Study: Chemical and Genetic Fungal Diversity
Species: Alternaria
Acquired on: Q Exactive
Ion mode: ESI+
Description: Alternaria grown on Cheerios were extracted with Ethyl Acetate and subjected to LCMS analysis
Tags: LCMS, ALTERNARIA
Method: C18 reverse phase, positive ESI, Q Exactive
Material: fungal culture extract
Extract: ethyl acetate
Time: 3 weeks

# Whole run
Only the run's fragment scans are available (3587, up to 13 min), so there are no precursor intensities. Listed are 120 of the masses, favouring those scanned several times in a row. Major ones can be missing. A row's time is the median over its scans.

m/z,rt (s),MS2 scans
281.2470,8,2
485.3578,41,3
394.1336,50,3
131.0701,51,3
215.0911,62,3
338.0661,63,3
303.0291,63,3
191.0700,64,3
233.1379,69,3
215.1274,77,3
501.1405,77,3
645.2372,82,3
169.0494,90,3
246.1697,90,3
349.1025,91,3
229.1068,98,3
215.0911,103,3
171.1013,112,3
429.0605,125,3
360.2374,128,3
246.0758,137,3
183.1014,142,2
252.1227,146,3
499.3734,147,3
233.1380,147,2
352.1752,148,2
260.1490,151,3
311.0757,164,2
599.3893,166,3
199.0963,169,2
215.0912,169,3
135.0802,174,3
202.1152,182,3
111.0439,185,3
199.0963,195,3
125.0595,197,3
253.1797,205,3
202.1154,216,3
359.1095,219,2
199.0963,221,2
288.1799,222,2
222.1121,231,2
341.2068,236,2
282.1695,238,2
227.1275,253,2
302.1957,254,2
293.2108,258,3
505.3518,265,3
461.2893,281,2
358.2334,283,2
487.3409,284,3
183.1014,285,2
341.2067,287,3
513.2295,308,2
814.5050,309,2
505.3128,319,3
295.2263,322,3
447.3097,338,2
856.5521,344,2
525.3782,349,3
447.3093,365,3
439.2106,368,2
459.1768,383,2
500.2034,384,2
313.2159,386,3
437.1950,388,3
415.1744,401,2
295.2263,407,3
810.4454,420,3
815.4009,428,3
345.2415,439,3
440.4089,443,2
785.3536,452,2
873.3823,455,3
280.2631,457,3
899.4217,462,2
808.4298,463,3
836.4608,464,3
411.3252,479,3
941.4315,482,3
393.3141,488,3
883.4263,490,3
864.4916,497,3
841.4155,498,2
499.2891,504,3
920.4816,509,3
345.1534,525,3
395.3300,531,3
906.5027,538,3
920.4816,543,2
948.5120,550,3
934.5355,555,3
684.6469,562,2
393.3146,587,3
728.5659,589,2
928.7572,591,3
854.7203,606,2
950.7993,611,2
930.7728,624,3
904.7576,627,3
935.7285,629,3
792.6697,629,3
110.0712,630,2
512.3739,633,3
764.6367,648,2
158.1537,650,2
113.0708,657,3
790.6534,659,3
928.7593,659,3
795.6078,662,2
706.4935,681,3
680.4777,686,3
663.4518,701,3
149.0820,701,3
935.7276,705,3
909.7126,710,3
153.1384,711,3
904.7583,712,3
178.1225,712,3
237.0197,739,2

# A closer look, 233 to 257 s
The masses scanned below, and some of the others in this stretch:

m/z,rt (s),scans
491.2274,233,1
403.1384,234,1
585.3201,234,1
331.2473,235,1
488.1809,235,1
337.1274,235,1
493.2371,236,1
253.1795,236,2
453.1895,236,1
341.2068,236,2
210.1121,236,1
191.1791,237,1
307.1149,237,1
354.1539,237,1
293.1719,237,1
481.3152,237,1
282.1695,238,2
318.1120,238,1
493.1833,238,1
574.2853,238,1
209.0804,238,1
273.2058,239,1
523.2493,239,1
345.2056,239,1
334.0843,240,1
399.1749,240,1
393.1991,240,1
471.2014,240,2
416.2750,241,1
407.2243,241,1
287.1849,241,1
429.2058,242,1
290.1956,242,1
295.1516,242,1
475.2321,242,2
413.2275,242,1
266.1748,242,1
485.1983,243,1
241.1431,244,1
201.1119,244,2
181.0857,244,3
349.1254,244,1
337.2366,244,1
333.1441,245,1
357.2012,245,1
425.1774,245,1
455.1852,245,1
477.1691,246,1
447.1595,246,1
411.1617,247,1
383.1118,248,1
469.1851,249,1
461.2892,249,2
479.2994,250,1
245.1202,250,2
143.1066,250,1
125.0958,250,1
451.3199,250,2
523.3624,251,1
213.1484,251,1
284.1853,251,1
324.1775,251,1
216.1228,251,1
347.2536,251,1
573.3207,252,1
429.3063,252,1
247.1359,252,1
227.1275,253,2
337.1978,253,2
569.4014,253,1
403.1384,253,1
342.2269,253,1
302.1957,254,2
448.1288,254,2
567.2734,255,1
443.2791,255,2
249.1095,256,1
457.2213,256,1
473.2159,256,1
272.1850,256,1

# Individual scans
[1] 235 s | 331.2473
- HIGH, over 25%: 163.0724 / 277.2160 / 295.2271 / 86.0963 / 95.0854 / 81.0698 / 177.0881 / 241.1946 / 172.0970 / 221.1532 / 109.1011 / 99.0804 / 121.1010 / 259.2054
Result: Losses from the precursor: 2 H2O to 295.2271, 3 H2O to 277.2160. By mass alone: 109.1011 C8H13+, 99.0804 C6H11O+, 95.0854 C7H11+, 86.0963 C5H12N+, 81.0698 C6H9+. Commonly read as 86.0963 (leucine or isoleucine immonium), though other structures fit.

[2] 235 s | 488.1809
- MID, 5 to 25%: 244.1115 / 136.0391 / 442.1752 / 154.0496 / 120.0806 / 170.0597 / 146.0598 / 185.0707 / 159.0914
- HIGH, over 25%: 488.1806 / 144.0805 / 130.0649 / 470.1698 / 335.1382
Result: C27H26N3O6+; most likely C27H25N3O6 as [M+H]+. No structure assigned. Class: Carboxylic acids and derivatives.
Fragment ions: 120.0806 = C8H10N+ | 130.0649 = C9H8N+ | 136.0391 = C7H6NO2+ | 144.0805 = C10H10N+ | 146.0598 = C9H8NO+ | 154.0496 = C7H8NO3+ | 159.0914 = C10H11N2+ | 170.0597 = C11H8NO+ | 185.0707 = C11H9N2O+ | 244.1115 = C18H14N+ | 335.1382 = C20H19N2O3+ (C7H7NO3 lost) | 442.1752 = C26H24N3O4+ (CH2O2 lost) | 470.1698 = C27H24N3O5+ (H2O lost) | 488.1806 = precursor

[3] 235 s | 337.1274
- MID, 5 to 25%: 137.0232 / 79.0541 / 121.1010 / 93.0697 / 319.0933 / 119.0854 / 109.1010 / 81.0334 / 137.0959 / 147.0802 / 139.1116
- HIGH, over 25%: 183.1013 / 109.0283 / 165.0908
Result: Ion formula probably C17H21O7+.
Fragment ions: 79.0541 = C6H7+ | 81.0334 = C5H5O+ | 93.0697 = C7H9+ | 109.0283 = C6H5O2+ | 109.1010 = C8H13+ | 119.0854 = C9H11+ | 137.0232 = C7H5O3+ | 137.0959 = C9H13O+ | 139.1116 = C9H15O+ (C8H6O6 lost) | 147.0802 = C10H11O+ (C7H10O6 lost) | 165.0908 = C10H13O2+ (C7H8O5 lost) | 183.1013 = C10H15O3+ (C7H6O4 lost)

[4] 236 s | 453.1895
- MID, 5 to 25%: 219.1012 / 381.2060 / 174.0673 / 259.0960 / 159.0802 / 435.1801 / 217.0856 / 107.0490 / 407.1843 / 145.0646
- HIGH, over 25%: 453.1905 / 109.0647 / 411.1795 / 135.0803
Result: C26H29O7+; most likely C26H28O7 as [M+H]+. No structure assigned.
Fragment ions: 107.0490 = C7H7O+ | 109.0647 = C7H9O+ | 135.0803 = C9H11O+ | 145.0646 = C10H9O+ | 159.0802 = C11H11O+ | 174.0673 = C11H10O2+• | 217.0856 = C13H13O3+ | 219.1012 = C13H15O3+ | 259.0960 = C15H15O4+ (C11H14O3 lost) | 381.2060 = C24H29O4+ (C2O3 lost) | 407.1843 = C25H27O5+ (CH2O2 lost) | 411.1795 = C24H27O6+ (C2H2O lost) | 435.1801 = C26H27O6+ (H2O lost) | 453.1905 = precursor

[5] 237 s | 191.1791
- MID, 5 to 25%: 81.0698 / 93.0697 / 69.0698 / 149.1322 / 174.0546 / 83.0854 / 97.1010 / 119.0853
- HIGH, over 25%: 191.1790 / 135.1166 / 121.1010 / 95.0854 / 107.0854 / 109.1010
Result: Ion formula C14H23+; adduct and structure open.
Fragment ions: 69.0698 = C5H9+ (C9H14 lost) | 81.0698 = C6H9+ (C8H14 lost) | 83.0854 = C6H11+ (C8H12 lost) | 93.0697 = C7H9+ (C7H14 lost) | 95.0854 = C7H11+ (C7H12 lost) | 97.1010 = C7H13+ (C7H10 lost) | 107.0854 = C8H11+ (C6H12 lost) | 109.1010 = C8H13+ (C6H10 lost) | 119.0853 = C9H11+ (C5H12 lost) | 135.1166 = C10H15+ (C4H8 lost) | 149.1322 = C11H17+ (C3H6 lost) | 191.1790 = precursor

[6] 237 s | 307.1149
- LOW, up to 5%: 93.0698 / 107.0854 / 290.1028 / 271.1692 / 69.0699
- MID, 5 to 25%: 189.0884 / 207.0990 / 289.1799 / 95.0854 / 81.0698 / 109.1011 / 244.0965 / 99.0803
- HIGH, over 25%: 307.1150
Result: By mass alone: 109.1011 C8H13+, 107.0854 C8H11+, 99.0803 C6H11O+, 95.0854 C7H11+, 93.0698 C7H9+, 81.0698 C6H9+, 69.0699 C5H9+.

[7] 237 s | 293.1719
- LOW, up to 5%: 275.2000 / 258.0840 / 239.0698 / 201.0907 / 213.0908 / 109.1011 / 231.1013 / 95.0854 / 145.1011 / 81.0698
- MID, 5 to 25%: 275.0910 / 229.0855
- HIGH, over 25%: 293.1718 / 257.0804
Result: Ion formula probably C15H26NaO4+.

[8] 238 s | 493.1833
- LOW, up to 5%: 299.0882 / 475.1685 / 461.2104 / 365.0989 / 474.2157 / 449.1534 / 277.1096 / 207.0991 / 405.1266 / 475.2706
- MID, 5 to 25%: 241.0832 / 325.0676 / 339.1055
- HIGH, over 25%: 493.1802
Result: No confident match or formula.

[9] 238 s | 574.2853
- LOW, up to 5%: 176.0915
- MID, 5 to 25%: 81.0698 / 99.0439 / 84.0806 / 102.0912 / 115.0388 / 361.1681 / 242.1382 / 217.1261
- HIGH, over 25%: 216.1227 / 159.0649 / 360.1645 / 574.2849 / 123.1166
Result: Ion formula probably C27H44NO12+.
Fragment ions: 81.0698 = C6H9+ | 84.0806 = C5H10N+ | 99.0439 = C5H7O2+ | 102.0912 = C5H12NO+ | 115.0388 = C5H7O3+ | 123.1166 = C9H15+ | 159.0649 = C7H11O4+ | 176.0915 = C7H14NO4+ | 216.1227 = C10H18NO4+ | 242.1382 = C12H20NO4+ | 360.1645 = C16H26NO8+ | 574.2849 = precursor

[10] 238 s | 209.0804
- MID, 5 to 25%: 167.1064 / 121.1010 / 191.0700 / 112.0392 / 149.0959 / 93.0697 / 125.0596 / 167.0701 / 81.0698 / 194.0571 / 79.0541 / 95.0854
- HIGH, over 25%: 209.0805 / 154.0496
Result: C11H13O4+; most likely C11H12O4 as [M+H]+. No structure assigned.
Fragment ions: 79.0541 = C6H7+ (C5H6O4 lost) | 81.0698 = C6H9+ (C5H4O4 lost) | 93.0697 = C7H9+ (C4H4O4 lost) | 95.0854 = C7H11+ (C4H2O4 lost) | 125.0596 = C7H9O2+ (C4H4O2 lost) | 167.0701 = C9H11O3+ (C2H2O lost) | 191.0700 = C11H11O3+ (H2O lost) | 194.0571 = C10H10O4+• | 209.0805 = precursor

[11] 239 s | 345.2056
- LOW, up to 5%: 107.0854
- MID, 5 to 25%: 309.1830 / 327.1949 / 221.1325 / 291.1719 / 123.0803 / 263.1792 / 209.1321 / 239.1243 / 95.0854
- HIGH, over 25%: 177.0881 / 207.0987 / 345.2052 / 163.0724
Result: Ion formula C21H29O4+; adduct and structure open. A better scan would help confirm this. Much of the strong signal is not assigned to this ion.

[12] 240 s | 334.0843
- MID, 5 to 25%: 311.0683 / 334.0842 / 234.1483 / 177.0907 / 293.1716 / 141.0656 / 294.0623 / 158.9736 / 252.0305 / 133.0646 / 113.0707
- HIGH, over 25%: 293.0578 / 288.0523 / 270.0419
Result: By mass alone: 141.0656 C6H9N2O2+, 113.0707 C5H9N2O+.

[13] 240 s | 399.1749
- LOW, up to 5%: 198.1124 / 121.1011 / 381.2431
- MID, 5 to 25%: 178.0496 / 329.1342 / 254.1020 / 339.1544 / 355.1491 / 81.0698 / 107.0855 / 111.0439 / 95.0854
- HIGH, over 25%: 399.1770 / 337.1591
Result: Losses from the precursor: C2H4O2 to 339.1544. Candidate ion formulas, none certain: C18H27N2O8+ 0.66. If right, neutral C18H26N2O8, [M+H]+. If C18H27N2O8+: fragments: 355.1491 C16H23N2O7+, 339.1544 C16H23N2O6+, 329.1342 C14H21N2O7+, 254.1020 C12H16NO5+, 198.1124 C10H16NO3+, 178.0496 C9H8NO3+, 111.0439 C6H7O2+, 107.0855 C8H11+, 95.0854 C7H11+, 81.0698 C6H9+.

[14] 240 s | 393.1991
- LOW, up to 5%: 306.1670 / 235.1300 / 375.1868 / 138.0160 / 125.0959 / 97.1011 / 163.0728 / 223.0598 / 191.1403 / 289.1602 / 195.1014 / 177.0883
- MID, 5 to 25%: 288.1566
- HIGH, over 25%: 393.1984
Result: Ion formula probably C18H30N2NaO6+.
Fragment ions: 97.1011 = C7H13+ | 125.0959 = C8H13O+ | 138.0160 = C4H5NNaO3+ | 163.0728 = C8H12NaO2+ | 177.0883 = C9H14NaO2+ | 191.1403 = C11H20NaO+ | 195.1014 = C11H15O3+ (C7H15N2NaO3 lost) | 223.0598 = C11H11O5+ | 235.1300 = C12H20NaO3+ (C6H10N2O3 lost) | 288.1566 = C15H23NNaO3+ (C3H7NO3 lost) | 306.1670 = C15H25NNaO4+ (C3H5NO2 lost) | 393.1984 = precursor

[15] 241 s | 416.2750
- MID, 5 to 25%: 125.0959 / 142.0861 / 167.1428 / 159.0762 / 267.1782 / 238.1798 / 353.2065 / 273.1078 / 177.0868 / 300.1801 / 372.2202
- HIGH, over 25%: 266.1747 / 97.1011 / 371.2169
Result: Losses from the precursor: C2H7N to 371.2169. By mass alone: 167.1428 C11H19O+, 159.0762 C6H11N2O3+, 142.0861 C7H12NO2+, 125.0959 C8H13O+, 97.1011 C7H13+. Candidate ion formulas, none certain: C20H38N3O6+ 0.44.

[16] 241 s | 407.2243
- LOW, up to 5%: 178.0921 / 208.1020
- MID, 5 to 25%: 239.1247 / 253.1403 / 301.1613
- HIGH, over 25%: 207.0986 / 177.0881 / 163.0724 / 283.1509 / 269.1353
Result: C15H31N6O7+; most likely C15H30N6O7 as [M+H]+. No structure assigned.
Ranked candidates for C15H30N6O7 [M+H]+: COCOCN(COC)c1nc(N(CO)COC)nc(N(COC)COC)n1 (49%) | other (51%)
Fragment ions: 163.0724 = C6H7N6+ | 177.0881 = C7H9N6+ | 207.0986 = C8H11N6O+ | 301.1613 = C11H21N6O4+ (C4H10O3 lost)

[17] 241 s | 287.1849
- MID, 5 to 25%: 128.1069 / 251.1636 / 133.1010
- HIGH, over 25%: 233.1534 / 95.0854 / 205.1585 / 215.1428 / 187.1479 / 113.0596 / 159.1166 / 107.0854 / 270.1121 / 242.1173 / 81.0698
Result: Losses from the precursor: 2 H2O to 251.1636, 3 H2O to 233.1534. By mass alone: 128.1069 C7H14NO+, 113.0596 C6H9O2+, 107.0854 C8H11+, 95.0854 C7H11+, 81.0698 C6H9+.

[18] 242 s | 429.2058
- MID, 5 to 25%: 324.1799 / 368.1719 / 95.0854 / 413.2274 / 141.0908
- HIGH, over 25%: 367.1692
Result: Comes out with scan 16, and the two masses fit one molecule, C15H30N6O7, as [M+H]+ there and [M+Na]+ here. That would make the ion C15H30N6NaO7+.
Fragment ions: 95.0854 = C7H11+ | 141.0908 = C8H13O2+ | 367.1692 = C13H24N6NaO5+ (C2H6O2 lost)

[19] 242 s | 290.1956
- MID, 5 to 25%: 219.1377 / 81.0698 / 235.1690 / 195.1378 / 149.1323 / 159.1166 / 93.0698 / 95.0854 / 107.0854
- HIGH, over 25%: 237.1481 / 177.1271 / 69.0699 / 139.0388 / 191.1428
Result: C14H28NO5+; most likely C14H24O5 as [M+NH4]+. No structure assigned.
Fragment ions: 69.0699 = C5H9+ | 81.0698 = C6H9+ | 93.0698 = C7H9+ | 95.0854 = C7H11+ (C7H17NO5 lost) | 107.0854 = C8H11+ | 139.0388 = C7H7O3+ | 149.1323 = C11H17+ | 159.1166 = C12H15+ | 177.1271 = C12H17O+ | 191.1428 = C13H19O+ | 195.1378 = C12H19O2+ | 219.1377 = C14H19O2+ | 237.1481 = C14H21O3+ (2 H2O + NH3 lost)

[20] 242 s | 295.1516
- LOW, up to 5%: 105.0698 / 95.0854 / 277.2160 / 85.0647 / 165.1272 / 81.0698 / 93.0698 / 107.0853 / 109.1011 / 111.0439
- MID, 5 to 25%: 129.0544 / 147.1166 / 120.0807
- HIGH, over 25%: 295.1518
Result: Appears at about the same time as scan 19, and the two masses fit one molecule, C14H24O5, as [M+NH4]+ there and [M+Na]+ here. Going by this scan only: By mass alone: 165.1272 C11H17O+, 129.0544 C6H9O3+, 120.0807 C8H10N+, 111.0439 C6H7O2+, 109.1011 C8H13+, 107.0853 C8H11+, 105.0698 C8H9+, 95.0854 C7H11+, 93.0698 C7H9+, 85.0647 C5H9O+, 81.0698 C6H9+. Commonly read as 120.0807 (phenylalanine immonium), though other structures fit.

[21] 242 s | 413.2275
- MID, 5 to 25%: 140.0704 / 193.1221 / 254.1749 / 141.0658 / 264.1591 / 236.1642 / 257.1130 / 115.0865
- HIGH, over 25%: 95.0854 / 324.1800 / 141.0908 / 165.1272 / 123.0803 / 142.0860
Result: Ion formula probably C20H33N2O7+. Another ion of the same compound would help confirm this.
Fragment ions: 95.0854 = C7H11+ | 115.0865 = C5H11N2O+ | 123.0803 = C8H11O+ | 140.0704 = C7H10NO2+ | 141.0658 = C6H9N2O2+ | 141.0908 = C8H13O2+ | 142.0860 = C7H12NO2+ | 165.1272 = C11H17O+ | 193.1221 = C12H17O2+ | 236.1642 = C14H22NO2+ (C6H11NO5 lost) | 254.1749 = C14H24NO3+ (C6H9NO4 lost) | 257.1130 = C11H17N2O5+ (C9H16O2 lost) | 264.1591 = C15H22NO3+ (C5H11NO4 lost) | 324.1800 = C17H26NO5+ (C3H7NO2 lost)

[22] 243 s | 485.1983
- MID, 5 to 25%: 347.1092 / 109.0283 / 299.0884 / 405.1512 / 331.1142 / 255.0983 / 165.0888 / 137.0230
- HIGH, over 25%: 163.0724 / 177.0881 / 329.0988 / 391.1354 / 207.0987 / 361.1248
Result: Ion formula probably C21H34NaO11+. Another ion of the same compound would help confirm this.
Fragment ions: 109.0283 = C6H5O2+ | 137.0230 = C7H5O3+ | 163.0724 = C8H12NaO2+ | 165.0888 = C8H14NaO2+ | 177.0881 = C9H14NaO2+ | 207.0987 = C10H16NaO3+

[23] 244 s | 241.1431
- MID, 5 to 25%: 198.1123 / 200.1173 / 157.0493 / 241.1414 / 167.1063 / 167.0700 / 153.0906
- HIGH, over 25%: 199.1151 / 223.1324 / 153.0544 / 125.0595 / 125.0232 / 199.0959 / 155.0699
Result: C13H21O4+; most likely C13H20O4 as [M+H]+. No structure assigned.
Fragment ions: 125.0232 = C6H5O3+ (C7H16O lost) | 125.0595 = C7H9O2+ (C6H12O2 lost) | 153.0544 = C8H9O3+ (C5H12O lost) | 153.0906 = C9H13O2+ (C4H8O2 lost) | 155.0699 = C8H11O3+ (C5H10O lost) | 157.0493 = C7H9O4+ (C6H12 lost) | 167.0700 = C9H11O3+ (C4H10O lost) | 167.1063 = C10H15O2+ (C3H6O2 lost) | 199.0959 = C10H15O4+ (C3H6 lost) | 223.1324 = C13H19O3+ (H2O lost) | 241.1414 = precursor

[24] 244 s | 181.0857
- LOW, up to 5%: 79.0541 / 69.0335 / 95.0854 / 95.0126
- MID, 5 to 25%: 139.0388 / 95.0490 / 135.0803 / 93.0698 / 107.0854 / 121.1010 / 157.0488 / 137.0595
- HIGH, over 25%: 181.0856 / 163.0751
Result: Ion formula C10H13O3+; adduct and structure open.
Fragment ions: 69.0335 = C4H5O+ (C6H8O2 lost) | 79.0541 = C6H7+ (C4H6O3 lost) | 93.0698 = C7H9+ (C3H4O3 lost) | 95.0126 = C5H3O2+ (C5H10O lost) | 95.0490 = C6H7O+ (C4H6O2 lost) | 95.0854 = C7H11+ (C3H2O3 lost) | 107.0854 = C8H11+ (C2H2O3 lost) | 135.0803 = C9H11O+ (CH2O2 lost) | 137.0595 = C8H9O2+ (C2H4O lost) | 139.0388 = C7H7O3+ (C3H6 lost) | 163.0751 = C10H11O2+ (H2O lost) | 181.0856 = precursor

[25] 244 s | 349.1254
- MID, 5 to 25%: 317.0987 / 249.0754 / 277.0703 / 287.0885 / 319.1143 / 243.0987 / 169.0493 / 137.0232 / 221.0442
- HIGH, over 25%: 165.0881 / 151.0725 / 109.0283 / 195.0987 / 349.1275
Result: Ion formula probably C16H22NaO7+. Another ion of the same compound would help confirm this.
Fragment ions: 109.0283 = C6H5O2+ | 137.0232 = C7H5O3+ | 151.0725 = C7H12NaO2+ (C9H10O5 lost) | 165.0881 = C8H14NaO2+ (C8H8O5 lost) | 169.0493 = C8H9O4+ (C8H13NaO3 lost) | 195.0987 = C9H16NaO3+ (C7H6O4 lost) | 221.0442 = C11H9O5+ | 243.0987 = C13H16NaO3+ (C3H6O4 lost) | 249.0754 = C13H13O5+ | 287.0885 = C14H16NaO5+ (C2H6O2 lost) | 317.0987 = C15H18NaO6+ (CH4O lost) | 319.1143 = C15H20NaO6+ (CH2O lost) | 349.1275 = precursor

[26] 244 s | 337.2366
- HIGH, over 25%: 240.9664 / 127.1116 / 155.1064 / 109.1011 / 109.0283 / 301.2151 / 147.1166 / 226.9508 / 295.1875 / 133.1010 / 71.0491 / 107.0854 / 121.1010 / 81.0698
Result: Ion formula C20H33O4+; adduct and structure open.
Fragment ions: 71.0491 = C4H7O+ | 81.0698 = C6H9+ | 107.0854 = C8H11+ | 109.0283 = C6H5O2+ | 109.1011 = C8H13+ | 127.1116 = C8H15O+ | 133.1010 = C10H13+ | 147.1166 = C11H15+ (C9H18O4 lost) | 155.1064 = C9H15O2+ (C11H18O2 lost) | 301.2151 = C20H29O2+ (2 H2O lost)

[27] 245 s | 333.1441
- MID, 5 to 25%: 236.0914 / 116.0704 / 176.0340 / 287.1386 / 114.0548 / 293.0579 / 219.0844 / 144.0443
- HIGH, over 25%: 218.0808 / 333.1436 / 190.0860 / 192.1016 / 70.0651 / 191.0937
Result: Reads as calcium adduct ion (CaC11H25N4O5+).

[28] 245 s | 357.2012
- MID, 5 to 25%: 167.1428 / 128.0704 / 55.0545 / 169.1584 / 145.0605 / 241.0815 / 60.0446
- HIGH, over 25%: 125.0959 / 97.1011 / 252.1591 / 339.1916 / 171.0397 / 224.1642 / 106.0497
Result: C17H29N2O6+; most likely C17H28N2O6 as [M+H]+. No structure assigned. Class: Carboxylic acids and derivatives.
Fragment ions: 55.0545 = C4H7+ | 60.0446 = C2H6NO+ | 97.1011 = C7H13+ | 106.0497 = C3H8NO3+ | 125.0959 = C8H13O+ | 128.0704 = C6H10NO2+ | 145.0605 = C5H9N2O3+ | 167.1428 = C11H19O+ (C6H10N2O5 lost) | 169.1584 = C11H21O+ (C6H8N2O5 lost) | 171.0397 = C6H7N2O4+ (C11H22O2 lost) | 224.1642 = C13H22NO2+ (C4H7NO4 lost) | 241.0815 = C10H13N2O5+ (C7H16O lost) | 252.1591 = C14H22NO3+ (C3H7NO3 lost) | 339.1916 = C17H27N2O5+ (H2O lost)

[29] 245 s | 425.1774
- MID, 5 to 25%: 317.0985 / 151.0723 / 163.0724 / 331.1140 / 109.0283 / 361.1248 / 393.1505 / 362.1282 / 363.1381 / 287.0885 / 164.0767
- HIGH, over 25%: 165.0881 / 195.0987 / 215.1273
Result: Ion formula probably C19H30NaO9+. Another ion of the same compound would help confirm this.
Fragment ions: 109.0283 = C6H5O2+ | 151.0723 = C7H12NaO2+ | 163.0724 = C8H12NaO2+ | 165.0881 = C8H14NaO2+ | 195.0987 = C9H16NaO3+ | 215.1273 = C11H19O4+ | 393.1505 = C18H26NaO8+ (CH4O lost)

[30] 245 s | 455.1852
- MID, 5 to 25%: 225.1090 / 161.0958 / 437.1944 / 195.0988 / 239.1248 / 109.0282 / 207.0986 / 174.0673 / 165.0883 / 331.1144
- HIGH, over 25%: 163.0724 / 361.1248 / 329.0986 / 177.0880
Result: By mass alone: 109.0282 C6H5O2+.

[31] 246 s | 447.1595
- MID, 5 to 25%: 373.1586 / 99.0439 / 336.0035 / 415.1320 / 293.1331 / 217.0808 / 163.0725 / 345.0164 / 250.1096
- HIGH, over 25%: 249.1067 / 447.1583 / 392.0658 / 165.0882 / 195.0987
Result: Losses from the precursor: C2H2O3 to 373.1586. By mass alone: 99.0439 C5H7O2+.

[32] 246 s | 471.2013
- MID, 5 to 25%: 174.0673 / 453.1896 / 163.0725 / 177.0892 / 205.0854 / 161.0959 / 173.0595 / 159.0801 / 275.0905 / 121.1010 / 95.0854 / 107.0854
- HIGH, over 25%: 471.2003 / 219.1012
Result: C26H31O8+; most likely C26H30O8 as [M+H]+. No structure assigned.
Fragment ions: 95.0854 = C7H11+ | 107.0854 = C8H11+ | 159.0801 = C11H11O+ | 161.0959 = C11H13O+ | 173.0595 = C11H9O2+ | 174.0673 = C11H10O2+• | 205.0854 = C12H13O3+ | 219.1012 = C13H15O3+ | 275.0905 = C15H15O5+ (C11H16O3 lost) | 453.1896 = C26H29O7+ (H2O lost) | 471.2003 = precursor

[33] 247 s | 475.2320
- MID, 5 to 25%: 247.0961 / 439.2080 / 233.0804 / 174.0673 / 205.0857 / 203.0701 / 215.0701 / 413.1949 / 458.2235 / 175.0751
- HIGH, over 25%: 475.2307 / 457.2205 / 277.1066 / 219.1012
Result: Ion formula C26H35O8+; adduct and structure open.
Fragment ions: 174.0673 = C11H10O2+• | 175.0751 = C11H11O2+ | 203.0701 = C12H11O3+ | 205.0857 = C12H13O3+ | 215.0701 = C13H11O3+ | 219.1012 = C13H15O3+ | 233.0804 = C13H13O4+ | 247.0961 = C14H15O4+ | 277.1066 = C15H17O5+ (C11H18O3 lost) | 413.1949 = C24H29O6+ (C2H6O2 lost) | 457.2205 = C26H33O7+ (H2O lost) | 475.2307 = precursor

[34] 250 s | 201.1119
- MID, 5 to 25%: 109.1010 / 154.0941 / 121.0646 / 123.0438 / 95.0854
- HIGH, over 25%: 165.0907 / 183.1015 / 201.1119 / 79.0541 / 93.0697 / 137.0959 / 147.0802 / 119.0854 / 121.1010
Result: Ion formula C10H17O4+; adduct and structure open.
Fragment ions: 79.0541 = C6H7+ (C4H10O4 lost) | 93.0697 = C7H9+ (C3H8O4 lost) | 95.0854 = C7H11+ (C3H6O4 lost) | 109.1010 = C8H13+ (C2H4O4 lost) | 119.0854 = C9H11+ | 121.0646 = C8H9O+ | 123.0438 = C7H7O2+ | 137.0959 = C9H13O+ (CH2O2 + H2O lost) | 147.0802 = C10H11O+ (3 H2O lost) | 165.0907 = C10H13O2+ (2 H2O lost) | 183.1015 = C10H15O3+ (H2O lost) | 201.1119 = precursor

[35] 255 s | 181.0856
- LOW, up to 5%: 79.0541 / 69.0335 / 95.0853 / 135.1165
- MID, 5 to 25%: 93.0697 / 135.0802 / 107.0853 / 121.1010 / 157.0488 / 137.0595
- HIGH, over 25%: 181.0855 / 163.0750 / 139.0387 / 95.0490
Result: Ion formula C10H13O3+; adduct and structure open.
Fragment ions: 69.0335 = C4H5O+ (C6H8O2 lost) | 79.0541 = C6H7+ (C4H6O3 lost) | 93.0697 = C7H9+ (C3H4O3 lost) | 95.0490 = C6H7O+ (C4H6O2 lost) | 95.0853 = C7H11+ (C3H2O3 lost) | 107.0853 = C8H11+ (C2H2O3 lost) | 135.0802 = C9H11O+ (CH2O2 lost) | 137.0595 = C8H9O2+ (C2H4O lost) | 139.0387 = C7H7O3+ (C3H6 lost) | 163.0750 = C10H11O2+ (H2O lost) | 181.0855 = precursor

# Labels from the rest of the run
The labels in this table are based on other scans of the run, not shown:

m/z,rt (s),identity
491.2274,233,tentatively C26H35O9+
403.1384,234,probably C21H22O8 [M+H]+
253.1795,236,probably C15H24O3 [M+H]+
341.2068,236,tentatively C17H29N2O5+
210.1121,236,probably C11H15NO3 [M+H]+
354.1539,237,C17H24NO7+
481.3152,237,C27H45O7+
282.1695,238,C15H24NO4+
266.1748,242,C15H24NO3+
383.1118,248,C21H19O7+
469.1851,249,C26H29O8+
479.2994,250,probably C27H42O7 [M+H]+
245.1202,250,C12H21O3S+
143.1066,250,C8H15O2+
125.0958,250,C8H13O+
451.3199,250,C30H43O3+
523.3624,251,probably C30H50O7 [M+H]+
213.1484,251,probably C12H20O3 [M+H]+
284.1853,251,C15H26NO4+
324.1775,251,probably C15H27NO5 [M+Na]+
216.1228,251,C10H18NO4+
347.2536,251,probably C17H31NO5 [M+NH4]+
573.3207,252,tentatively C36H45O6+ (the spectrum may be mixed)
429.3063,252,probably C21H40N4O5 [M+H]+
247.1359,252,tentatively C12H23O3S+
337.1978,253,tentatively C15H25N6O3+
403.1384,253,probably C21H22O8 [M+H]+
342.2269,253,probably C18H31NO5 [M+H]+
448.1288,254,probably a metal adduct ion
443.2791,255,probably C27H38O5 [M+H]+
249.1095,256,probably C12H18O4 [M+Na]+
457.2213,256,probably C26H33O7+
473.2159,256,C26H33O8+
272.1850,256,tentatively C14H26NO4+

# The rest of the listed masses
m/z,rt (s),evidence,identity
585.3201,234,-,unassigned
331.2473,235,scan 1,unassigned
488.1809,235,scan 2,probably C27H25N3O6 [M+H]+
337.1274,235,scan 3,tentatively C17H21O7+
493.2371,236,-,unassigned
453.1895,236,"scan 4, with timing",probably [M+H-H2O]+ of the molecule that gives 471.2014 (C26H30O8)
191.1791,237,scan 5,C14H23+
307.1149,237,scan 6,unassigned
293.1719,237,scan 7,tentatively C15H26NaO4+
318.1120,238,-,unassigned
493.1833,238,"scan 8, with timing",probably [M+Na]+ of the molecule that gives 471.2014 (C26H30O8)
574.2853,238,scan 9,tentatively C27H44NO12+
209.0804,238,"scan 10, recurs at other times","probably C11H12O4 [M+H]+ (perhaps background, or a peak's tail)"
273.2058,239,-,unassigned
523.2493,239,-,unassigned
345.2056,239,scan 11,probably C21H29O4+ (the spectrum may be mixed)
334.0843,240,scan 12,unassigned
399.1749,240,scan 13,unassigned
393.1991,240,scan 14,tentatively C18H30N2NaO6+
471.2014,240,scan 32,probably C26H30O8 [M+H]+
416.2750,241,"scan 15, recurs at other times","unassigned (perhaps background, or a peak's tail)"
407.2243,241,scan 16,probably C15H30N6O7 [M+H]+
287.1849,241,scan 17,unassigned
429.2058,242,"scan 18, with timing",probably [M+Na]+ of the molecule that gives 407.2243 (C15H30N6O7)
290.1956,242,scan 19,probably C14H24O5 [M+NH4]+
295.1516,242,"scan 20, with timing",probably [M+Na]+ of the molecule that gives 290.1956 (C14H24O5)
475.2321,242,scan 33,C26H35O8+
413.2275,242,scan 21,tentatively C20H33N2O7+
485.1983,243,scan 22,tentatively C21H34NaO11+
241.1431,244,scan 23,probably C13H20O4 [M+H]+
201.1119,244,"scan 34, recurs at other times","C10H17O4+ (perhaps background, or a peak's tail)"
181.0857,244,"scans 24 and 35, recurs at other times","C10H13O3+ (perhaps background, or a peak's tail)"
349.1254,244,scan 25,tentatively C16H22NaO7+
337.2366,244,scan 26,C20H33O4+
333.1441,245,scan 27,probably a calcium adduct ion
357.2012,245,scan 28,probably C17H28N2O6 [M+H]+
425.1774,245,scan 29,tentatively C19H30NaO9+
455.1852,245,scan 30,unassigned
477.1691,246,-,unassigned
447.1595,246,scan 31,unassigned
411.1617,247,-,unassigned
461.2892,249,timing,probably [M+H-H2O]+ of the molecule that gives 479.2994 (C27H42O7)
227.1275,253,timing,probably [M+H]+ of the molecule that gives 249.1095 (C12H18O4)
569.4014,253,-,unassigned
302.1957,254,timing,probably [M+H]+ of the molecule that gives 324.1775 (C15H27NO5)
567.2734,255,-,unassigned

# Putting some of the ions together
- At 240 s, 3 masses probably come from one molecule, C26H30O8: 471.2014 [M+H]+, 493.1833 [M+Na]+ and 453.1895 [M+H-H2O]+.
- At 241 s, 2 masses probably come from one molecule, C15H30N6O7: 407.2243 [M+H]+ and 429.2058 [M+Na]+.
- At 242 s, 2 masses probably come from one molecule, C14H24O5: 290.1956 [M+NH4]+ and 295.1516 [M+Na]+.
- At 250 s, 2 masses probably come from one molecule, C27H42O7: 479.2994 [M+H]+ and 461.2892 [M+H-H2O]+.
- At 251 s, 2 masses probably come from one molecule, C15H27NO5: 324.1775 [M+Na]+ and 302.1957 [M+H]+.
- At 256 s, 2 masses probably come from one molecule, C12H18O4: 249.1095 [M+Na]+ and 227.1275 [M+H]+.